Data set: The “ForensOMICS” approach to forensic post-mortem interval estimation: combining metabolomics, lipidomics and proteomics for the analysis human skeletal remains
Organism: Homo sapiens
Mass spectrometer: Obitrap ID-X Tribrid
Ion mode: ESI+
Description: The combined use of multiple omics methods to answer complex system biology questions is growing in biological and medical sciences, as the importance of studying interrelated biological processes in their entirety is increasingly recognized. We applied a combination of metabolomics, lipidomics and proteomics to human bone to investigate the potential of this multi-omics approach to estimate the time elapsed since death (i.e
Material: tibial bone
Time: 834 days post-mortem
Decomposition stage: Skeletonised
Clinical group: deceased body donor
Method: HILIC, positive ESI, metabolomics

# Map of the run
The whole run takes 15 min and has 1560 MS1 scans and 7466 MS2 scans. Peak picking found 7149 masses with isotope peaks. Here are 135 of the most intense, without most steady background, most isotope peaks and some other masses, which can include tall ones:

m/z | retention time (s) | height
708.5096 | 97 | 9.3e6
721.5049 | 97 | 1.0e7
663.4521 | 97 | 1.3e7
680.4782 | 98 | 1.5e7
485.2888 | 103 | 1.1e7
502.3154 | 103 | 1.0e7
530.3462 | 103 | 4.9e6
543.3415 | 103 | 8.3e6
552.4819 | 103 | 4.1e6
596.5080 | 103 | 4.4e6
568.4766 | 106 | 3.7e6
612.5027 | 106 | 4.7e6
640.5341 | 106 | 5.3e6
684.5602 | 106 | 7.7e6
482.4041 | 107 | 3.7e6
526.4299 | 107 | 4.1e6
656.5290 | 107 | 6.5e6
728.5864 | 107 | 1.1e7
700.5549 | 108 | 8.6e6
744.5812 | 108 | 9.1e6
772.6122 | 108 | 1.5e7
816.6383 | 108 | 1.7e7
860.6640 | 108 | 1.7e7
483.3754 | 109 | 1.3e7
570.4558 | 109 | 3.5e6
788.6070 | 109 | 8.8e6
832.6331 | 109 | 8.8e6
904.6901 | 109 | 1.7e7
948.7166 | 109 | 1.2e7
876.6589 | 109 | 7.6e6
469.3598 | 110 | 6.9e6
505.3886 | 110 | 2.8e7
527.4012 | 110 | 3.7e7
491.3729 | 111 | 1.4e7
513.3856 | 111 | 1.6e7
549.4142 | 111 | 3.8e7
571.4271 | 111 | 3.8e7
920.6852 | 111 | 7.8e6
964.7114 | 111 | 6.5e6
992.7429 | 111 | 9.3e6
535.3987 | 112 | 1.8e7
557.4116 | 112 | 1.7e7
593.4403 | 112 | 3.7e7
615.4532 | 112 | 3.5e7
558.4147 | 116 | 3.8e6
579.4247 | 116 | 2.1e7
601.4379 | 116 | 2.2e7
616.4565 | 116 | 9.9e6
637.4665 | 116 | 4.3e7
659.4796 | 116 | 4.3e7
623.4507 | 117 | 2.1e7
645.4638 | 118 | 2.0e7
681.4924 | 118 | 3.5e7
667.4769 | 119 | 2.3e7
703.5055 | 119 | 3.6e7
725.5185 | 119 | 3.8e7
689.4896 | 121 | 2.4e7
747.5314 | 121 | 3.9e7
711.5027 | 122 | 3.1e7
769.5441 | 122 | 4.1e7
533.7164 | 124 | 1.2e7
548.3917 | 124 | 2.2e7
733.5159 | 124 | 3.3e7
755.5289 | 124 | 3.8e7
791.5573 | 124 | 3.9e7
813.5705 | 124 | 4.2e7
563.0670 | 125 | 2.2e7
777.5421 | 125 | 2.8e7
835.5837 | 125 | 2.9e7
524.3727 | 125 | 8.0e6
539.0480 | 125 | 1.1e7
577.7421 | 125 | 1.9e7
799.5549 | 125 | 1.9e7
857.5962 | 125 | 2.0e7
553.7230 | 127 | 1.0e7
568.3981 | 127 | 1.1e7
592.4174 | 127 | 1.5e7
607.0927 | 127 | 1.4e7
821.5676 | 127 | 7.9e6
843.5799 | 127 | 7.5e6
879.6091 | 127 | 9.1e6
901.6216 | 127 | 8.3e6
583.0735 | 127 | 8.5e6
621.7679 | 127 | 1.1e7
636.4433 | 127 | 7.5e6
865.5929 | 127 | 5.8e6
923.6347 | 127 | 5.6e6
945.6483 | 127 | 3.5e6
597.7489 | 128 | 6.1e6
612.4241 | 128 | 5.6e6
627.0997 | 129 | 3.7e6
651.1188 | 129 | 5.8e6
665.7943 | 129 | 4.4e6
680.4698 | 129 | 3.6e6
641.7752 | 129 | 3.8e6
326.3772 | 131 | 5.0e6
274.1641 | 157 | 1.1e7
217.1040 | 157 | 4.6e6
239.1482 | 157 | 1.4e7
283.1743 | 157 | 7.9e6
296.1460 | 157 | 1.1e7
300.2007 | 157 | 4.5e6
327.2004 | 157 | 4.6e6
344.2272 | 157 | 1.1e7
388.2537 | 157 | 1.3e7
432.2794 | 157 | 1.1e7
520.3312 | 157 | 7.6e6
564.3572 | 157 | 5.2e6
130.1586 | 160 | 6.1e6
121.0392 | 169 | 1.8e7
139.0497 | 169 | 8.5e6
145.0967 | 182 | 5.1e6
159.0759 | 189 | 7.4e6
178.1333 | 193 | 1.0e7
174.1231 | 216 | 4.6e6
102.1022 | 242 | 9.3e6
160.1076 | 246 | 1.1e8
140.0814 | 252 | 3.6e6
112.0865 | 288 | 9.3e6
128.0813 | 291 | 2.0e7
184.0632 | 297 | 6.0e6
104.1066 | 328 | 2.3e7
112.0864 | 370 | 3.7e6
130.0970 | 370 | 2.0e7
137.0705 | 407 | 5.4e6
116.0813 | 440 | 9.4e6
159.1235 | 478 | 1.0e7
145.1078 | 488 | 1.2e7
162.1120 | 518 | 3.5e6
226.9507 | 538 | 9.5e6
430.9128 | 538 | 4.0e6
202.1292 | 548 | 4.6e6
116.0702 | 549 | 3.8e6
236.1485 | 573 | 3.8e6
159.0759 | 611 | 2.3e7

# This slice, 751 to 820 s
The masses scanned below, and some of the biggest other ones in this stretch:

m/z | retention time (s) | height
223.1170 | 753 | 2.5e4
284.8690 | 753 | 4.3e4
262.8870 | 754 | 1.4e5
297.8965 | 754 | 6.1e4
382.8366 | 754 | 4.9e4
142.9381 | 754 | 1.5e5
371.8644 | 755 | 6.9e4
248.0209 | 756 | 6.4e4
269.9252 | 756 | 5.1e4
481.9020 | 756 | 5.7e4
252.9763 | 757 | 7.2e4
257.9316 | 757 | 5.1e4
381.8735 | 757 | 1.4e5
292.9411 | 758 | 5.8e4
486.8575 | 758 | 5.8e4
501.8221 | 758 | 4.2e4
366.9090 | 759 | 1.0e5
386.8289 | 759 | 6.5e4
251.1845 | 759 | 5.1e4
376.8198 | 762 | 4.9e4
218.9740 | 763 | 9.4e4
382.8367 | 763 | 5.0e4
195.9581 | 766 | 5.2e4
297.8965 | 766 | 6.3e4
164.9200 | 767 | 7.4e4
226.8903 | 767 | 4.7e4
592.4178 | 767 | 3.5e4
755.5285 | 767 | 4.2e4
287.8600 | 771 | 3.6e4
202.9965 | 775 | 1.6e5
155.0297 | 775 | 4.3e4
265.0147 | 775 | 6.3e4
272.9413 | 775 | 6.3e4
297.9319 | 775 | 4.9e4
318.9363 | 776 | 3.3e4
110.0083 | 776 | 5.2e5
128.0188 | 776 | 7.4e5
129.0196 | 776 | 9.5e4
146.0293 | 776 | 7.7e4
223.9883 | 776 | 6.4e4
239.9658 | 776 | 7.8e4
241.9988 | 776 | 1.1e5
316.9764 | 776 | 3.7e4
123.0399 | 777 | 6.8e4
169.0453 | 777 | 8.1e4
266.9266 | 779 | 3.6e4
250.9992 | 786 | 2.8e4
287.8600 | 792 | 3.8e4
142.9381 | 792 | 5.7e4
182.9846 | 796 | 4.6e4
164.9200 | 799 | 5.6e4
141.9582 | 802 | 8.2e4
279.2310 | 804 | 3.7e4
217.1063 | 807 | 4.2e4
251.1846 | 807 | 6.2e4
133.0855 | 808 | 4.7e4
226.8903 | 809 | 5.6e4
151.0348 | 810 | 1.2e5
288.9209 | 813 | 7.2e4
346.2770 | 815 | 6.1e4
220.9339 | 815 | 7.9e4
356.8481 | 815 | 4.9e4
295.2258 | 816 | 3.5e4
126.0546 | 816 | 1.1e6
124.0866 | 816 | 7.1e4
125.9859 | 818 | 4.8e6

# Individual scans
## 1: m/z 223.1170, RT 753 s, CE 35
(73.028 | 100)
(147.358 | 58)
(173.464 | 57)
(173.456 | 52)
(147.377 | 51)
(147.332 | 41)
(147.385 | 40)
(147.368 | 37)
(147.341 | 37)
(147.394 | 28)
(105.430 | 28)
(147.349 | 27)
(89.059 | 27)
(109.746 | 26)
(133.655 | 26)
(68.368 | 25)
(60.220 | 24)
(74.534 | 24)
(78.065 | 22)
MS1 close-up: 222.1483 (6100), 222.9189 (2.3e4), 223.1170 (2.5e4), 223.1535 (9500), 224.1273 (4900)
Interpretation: Composition C9H19O6+; not identified further. Much of the strong signal is not assigned to this ion. The spectrum may be mixed.

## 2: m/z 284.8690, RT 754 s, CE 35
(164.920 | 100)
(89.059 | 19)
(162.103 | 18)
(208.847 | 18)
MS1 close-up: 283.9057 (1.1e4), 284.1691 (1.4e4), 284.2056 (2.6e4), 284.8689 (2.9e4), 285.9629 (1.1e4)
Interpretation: Reads as inorganic or metal-containing ion.

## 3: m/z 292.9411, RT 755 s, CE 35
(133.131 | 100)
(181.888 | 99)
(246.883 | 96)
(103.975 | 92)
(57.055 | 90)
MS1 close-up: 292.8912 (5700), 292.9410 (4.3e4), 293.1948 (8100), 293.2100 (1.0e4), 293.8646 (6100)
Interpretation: Reads as inorganic or metal-containing ion.

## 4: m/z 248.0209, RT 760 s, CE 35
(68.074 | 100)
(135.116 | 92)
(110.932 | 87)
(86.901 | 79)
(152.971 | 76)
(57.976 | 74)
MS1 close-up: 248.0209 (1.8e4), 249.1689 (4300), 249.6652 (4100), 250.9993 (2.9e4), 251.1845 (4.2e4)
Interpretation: Reads as inorganic or metal-containing ion.

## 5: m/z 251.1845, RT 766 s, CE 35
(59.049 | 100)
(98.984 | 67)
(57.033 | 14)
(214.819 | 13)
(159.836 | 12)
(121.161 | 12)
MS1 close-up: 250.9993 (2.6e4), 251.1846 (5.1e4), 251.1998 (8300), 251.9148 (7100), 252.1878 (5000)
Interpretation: Ion C12H27O5+, likely [M+H]+ of C12H26O5; structure open.
Structure candidates for C12H26O5 [M+H]+, most likely first:
- Tetrapropylene glycol, CC(O)COC(C)COC(C)COC(C)CO 0.46
- 3-[3-[3-(3-hydroxypropoxy)propoxy]propoxy]propan-1-ol, OCCCOCCCOCCCOCCCO 0.10
- CC(O)COCC(C)OC(C)COCC(C)O 0.06
- CC(O)COC(C)COCC(C)OCC(C)O 0.06
- 1-[2-[2-(2-hydroxypropoxy)propoxy]propoxy]propan-2-ol, CC(O)COCC(C)OCC(C)OCC(C)O 0.06
- not listed 0.26
Assigned peaks:
- 59.049 C3H7O+ (loss of C9H20O4)
- 57.033 C3H5O+

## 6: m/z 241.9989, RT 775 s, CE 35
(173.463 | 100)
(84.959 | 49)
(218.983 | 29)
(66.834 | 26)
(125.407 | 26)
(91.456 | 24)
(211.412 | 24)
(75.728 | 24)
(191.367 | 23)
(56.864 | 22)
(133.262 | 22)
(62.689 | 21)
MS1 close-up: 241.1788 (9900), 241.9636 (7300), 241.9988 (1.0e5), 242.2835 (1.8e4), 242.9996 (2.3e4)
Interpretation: Reads as inorganic or metal-containing ion. This scan alone may not settle the call.

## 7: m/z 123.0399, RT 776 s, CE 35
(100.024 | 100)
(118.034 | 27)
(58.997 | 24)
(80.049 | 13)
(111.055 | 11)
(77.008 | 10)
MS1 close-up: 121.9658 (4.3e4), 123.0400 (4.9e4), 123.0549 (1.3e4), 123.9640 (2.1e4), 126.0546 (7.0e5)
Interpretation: Probably not a sample metabolite as such: magnesium adduct ion, MgC4H7N2O+. This scan alone may not settle the call.

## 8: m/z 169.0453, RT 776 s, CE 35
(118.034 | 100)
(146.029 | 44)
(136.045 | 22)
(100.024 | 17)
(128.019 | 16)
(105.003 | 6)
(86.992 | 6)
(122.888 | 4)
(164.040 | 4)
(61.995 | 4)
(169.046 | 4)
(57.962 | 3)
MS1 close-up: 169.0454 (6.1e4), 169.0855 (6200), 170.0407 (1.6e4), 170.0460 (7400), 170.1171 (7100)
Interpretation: Probably not a sample metabolite as such: magnesium adduct ion, MgC5H9N2O3+.

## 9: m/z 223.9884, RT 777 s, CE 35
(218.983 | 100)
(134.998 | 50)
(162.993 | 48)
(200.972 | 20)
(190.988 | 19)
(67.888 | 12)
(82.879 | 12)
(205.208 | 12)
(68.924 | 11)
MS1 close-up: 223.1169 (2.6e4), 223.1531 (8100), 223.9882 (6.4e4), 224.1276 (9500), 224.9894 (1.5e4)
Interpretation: Reads as inorganic or metal-containing ion. This scan alone may not settle the call.

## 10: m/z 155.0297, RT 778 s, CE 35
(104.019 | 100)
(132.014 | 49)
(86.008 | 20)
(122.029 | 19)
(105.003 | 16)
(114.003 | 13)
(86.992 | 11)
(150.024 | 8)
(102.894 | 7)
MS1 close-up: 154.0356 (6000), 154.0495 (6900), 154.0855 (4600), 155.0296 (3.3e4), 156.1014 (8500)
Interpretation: Probably not a sample metabolite as such: magnesium adduct ion, MgC4H7N2O3+.

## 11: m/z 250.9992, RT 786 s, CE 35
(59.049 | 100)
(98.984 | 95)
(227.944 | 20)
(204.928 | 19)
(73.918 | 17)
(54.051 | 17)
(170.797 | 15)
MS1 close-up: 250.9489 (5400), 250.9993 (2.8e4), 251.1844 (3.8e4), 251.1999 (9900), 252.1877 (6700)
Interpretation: Best ion formula, uncertain: C6H14Cl2O4P+. This scan alone may not settle the call. The spectrum may be mixed.
Structure candidates for C6H13Cl2O4P [M+H]+, most likely first:
- Bis-(1-chloro-2-propyl) phosphate, CC(CCl)OP(=O)(O)OC(C)CCl 0.33
- not listed 0.67
Assigned peaks:
- 59.049 C3H7O+ (loss of C3H7Cl2O3P)

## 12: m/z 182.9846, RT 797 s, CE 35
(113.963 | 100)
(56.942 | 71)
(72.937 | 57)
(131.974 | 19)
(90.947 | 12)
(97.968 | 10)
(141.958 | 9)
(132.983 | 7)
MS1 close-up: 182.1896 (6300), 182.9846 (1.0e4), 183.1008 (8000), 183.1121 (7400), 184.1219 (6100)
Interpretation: Reads as inorganic or metal-containing ion. The spectrum may be mixed.

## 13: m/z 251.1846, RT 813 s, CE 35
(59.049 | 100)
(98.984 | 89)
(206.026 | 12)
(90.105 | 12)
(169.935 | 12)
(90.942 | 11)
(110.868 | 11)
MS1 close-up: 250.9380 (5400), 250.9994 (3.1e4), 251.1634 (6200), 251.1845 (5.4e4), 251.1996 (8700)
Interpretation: Composition C12H27O5+; not identified further. This scan alone may not settle the call. Much of the strong signal is not assigned to this ion. The spectrum may be mixed.

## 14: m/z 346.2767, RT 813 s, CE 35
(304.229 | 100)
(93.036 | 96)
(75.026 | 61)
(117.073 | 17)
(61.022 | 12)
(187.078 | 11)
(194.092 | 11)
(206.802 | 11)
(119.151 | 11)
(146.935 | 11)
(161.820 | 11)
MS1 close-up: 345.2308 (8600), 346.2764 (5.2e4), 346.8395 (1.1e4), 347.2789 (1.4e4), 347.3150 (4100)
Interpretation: Neutral losses: C3H6 to 304.229. Ranked ion formulas (unconfirmed): C19H40NO2S+, score 0.16. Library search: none.

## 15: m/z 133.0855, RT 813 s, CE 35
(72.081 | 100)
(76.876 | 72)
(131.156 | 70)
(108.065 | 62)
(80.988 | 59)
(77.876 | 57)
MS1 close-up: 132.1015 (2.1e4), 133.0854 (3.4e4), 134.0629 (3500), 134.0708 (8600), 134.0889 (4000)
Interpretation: Ion C6H13O3+, likely [M+H]+ of C6H12O3; structure open. Much of the strong signal is not assigned to this ion.

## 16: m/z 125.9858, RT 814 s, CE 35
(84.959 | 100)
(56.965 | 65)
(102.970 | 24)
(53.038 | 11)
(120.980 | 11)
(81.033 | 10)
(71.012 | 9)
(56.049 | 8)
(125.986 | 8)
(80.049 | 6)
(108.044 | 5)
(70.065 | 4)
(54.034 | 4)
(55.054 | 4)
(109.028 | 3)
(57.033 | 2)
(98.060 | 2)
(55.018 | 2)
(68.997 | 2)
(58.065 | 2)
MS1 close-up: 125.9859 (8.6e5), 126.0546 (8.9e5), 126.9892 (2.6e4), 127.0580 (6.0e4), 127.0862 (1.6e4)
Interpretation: Probably not a sample metabolite as such: calcium adduct ion, CaC3H4NO2+. The spectrum may be mixed.

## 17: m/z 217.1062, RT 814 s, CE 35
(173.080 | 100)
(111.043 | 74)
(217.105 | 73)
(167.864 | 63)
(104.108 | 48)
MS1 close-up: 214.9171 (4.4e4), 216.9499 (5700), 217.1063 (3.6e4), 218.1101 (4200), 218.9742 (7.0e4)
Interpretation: Ion C10H17O5+, likely [M+H]+ of C10H16O5; structure open. This scan alone may not settle the call.
Assigned peaks:
- 217.105 C10H17O5+ (precursor)
- 173.080 C8H13O4+ (loss of C2H4O)
- 111.043 C6H7O2+ (loss of C4H10O3)

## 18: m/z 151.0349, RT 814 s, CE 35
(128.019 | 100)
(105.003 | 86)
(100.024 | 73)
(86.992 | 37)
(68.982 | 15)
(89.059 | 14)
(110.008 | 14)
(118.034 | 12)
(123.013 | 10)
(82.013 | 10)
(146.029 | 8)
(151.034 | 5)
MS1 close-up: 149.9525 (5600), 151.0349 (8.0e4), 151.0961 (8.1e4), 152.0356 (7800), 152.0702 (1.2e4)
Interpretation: Probably not a sample metabolite as such: magnesium adduct ion, MgC5H7N2O2+. The spectrum may be mixed.

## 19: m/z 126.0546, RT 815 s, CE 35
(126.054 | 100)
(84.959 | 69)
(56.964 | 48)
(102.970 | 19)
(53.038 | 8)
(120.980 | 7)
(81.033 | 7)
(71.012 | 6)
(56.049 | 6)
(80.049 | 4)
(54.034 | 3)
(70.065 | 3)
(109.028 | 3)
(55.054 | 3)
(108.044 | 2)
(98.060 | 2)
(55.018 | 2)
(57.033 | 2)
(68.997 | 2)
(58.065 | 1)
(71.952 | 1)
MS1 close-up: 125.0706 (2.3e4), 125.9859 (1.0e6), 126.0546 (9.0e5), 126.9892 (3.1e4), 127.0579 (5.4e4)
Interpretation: Composition C6H8NO2+; not identified further. Much of the strong signal is not assigned to this ion. The spectrum may be mixed.

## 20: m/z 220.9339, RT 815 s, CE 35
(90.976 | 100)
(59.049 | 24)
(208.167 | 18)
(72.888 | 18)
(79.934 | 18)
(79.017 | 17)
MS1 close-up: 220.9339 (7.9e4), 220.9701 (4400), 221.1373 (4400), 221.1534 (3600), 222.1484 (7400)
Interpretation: No formula scored well. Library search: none.

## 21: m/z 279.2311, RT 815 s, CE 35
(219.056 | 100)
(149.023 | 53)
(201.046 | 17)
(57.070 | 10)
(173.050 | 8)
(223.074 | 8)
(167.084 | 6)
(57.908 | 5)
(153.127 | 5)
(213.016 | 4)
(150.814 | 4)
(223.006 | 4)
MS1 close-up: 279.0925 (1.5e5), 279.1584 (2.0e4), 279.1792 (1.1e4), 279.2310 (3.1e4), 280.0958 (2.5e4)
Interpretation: Composition C18H31O2+; not identified further. This scan alone may not settle the call. Much of the strong signal is not assigned to this ion. The spectrum may be mixed.

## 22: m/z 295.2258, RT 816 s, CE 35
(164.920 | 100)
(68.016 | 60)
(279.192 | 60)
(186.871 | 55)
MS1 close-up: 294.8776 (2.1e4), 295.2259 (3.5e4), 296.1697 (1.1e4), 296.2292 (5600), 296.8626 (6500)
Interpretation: Best ion formula, uncertain: C18H31O3+. Much of the strong signal is not assigned to this ion.

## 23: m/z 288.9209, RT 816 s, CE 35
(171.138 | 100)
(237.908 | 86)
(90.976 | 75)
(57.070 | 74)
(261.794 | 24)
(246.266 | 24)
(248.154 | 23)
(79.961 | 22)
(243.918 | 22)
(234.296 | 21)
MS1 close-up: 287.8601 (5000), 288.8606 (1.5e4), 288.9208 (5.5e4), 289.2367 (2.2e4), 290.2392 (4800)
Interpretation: No formula scored well. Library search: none.

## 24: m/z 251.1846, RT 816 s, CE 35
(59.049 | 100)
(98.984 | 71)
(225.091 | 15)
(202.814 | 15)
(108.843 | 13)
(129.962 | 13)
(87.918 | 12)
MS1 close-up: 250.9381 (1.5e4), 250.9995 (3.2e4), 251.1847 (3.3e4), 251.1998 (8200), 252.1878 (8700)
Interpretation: Composition C12H27O5+; not identified further. This scan alone may not settle the call. Much of the strong signal is not assigned to this ion. The spectrum may be mixed.

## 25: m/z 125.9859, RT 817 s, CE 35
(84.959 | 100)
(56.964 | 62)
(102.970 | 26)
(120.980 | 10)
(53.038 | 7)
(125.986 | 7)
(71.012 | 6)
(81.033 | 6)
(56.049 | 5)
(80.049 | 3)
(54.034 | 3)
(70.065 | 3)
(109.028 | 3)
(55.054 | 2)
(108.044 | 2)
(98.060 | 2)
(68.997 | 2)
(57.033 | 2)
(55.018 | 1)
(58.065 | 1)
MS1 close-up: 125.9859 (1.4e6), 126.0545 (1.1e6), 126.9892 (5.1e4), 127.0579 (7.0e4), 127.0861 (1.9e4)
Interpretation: Probably not a sample metabolite as such: calcium adduct ion, CaC3H4NO2+.

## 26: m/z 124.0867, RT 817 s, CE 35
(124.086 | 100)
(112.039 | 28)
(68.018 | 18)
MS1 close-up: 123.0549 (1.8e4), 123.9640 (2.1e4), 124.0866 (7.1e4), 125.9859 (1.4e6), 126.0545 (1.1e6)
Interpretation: Composition C6H10N3+; not identified further. This scan alone may not settle the call.

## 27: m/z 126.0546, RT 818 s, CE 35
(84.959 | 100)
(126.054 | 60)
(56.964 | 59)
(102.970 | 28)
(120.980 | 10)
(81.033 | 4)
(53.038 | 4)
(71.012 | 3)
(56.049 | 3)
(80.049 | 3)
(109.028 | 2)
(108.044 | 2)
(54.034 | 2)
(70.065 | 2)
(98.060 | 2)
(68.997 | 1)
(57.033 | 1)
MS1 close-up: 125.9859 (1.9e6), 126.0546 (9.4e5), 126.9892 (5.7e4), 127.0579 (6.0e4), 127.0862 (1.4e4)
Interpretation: Composition C6H8NO2+; not identified further. Much of the strong signal is not assigned to this ion. The spectrum may be mixed.

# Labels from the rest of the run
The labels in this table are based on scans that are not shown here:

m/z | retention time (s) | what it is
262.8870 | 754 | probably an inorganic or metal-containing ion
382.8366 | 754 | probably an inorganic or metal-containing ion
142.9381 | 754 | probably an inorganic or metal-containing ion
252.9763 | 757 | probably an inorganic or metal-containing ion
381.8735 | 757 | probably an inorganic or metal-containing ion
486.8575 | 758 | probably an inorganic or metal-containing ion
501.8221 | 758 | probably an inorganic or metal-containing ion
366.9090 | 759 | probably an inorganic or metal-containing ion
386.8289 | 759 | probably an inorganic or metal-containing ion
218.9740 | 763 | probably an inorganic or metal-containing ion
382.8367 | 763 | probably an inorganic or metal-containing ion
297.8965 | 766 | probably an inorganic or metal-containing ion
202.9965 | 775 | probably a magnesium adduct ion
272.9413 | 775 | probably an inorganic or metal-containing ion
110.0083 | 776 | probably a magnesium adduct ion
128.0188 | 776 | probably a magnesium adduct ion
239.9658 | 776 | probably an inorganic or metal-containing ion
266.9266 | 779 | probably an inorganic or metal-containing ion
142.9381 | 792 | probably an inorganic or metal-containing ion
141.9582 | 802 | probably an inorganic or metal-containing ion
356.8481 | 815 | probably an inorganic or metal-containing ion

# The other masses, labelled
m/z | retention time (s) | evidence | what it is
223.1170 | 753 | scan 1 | probably C9H19O6+ (the spectrum may be mixed)
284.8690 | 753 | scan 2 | probably an inorganic or metal-containing ion
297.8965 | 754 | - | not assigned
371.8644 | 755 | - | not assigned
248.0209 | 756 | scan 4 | probably an inorganic or metal-containing ion
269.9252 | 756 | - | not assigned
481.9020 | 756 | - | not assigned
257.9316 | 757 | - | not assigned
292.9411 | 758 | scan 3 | probably an inorganic or metal-containing ion
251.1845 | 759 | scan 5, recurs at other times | probably C12H26O5 [M+H]+ (perhaps background, or a peak's tail)
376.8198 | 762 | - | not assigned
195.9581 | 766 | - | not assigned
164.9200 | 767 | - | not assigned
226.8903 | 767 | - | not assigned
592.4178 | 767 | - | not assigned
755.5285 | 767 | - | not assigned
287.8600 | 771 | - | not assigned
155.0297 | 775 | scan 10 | probably a magnesium adduct ion
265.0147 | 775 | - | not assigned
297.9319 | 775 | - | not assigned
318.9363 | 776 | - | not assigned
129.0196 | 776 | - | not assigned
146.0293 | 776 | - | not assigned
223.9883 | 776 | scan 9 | probably an inorganic or metal-containing ion
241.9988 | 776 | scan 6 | probably an inorganic or metal-containing ion
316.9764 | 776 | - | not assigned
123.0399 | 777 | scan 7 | probably a magnesium adduct ion
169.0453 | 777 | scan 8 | probably a magnesium adduct ion
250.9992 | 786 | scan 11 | tentatively C6H14Cl2O4P+ (the spectrum may be mixed)
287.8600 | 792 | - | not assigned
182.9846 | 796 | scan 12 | probably an inorganic or metal-containing ion
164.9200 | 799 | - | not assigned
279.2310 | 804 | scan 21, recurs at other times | probably C18H31O2+ (the spectrum may be mixed) (perhaps background, or a peak's tail)
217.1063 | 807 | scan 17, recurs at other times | probably C10H16O5 [M+H]+ (perhaps background, or a peak's tail)
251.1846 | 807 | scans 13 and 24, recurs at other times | probably C12H27O5+ (the spectrum may be mixed) (perhaps background, or a peak's tail)
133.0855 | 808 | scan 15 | probably C6H12O3 [M+H]+ (the spectrum may be mixed)
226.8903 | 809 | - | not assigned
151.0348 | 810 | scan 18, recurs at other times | probably a magnesium adduct ion (perhaps background, or a peak's tail)
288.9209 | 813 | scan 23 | not assigned
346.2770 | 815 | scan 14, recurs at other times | not assigned (perhaps background, or a peak's tail)
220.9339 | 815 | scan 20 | not assigned
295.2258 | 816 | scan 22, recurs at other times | tentatively C18H31O3+ (the spectrum may be mixed) (perhaps background, or a peak's tail)
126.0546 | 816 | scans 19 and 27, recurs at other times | probably C6H8NO2+ (the spectrum may be mixed) (perhaps background, or a peak's tail)
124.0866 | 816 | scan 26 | probably C6H10N3+
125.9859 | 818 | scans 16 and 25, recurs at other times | probably a calcium adduct ion (perhaps background, or a peak's tail)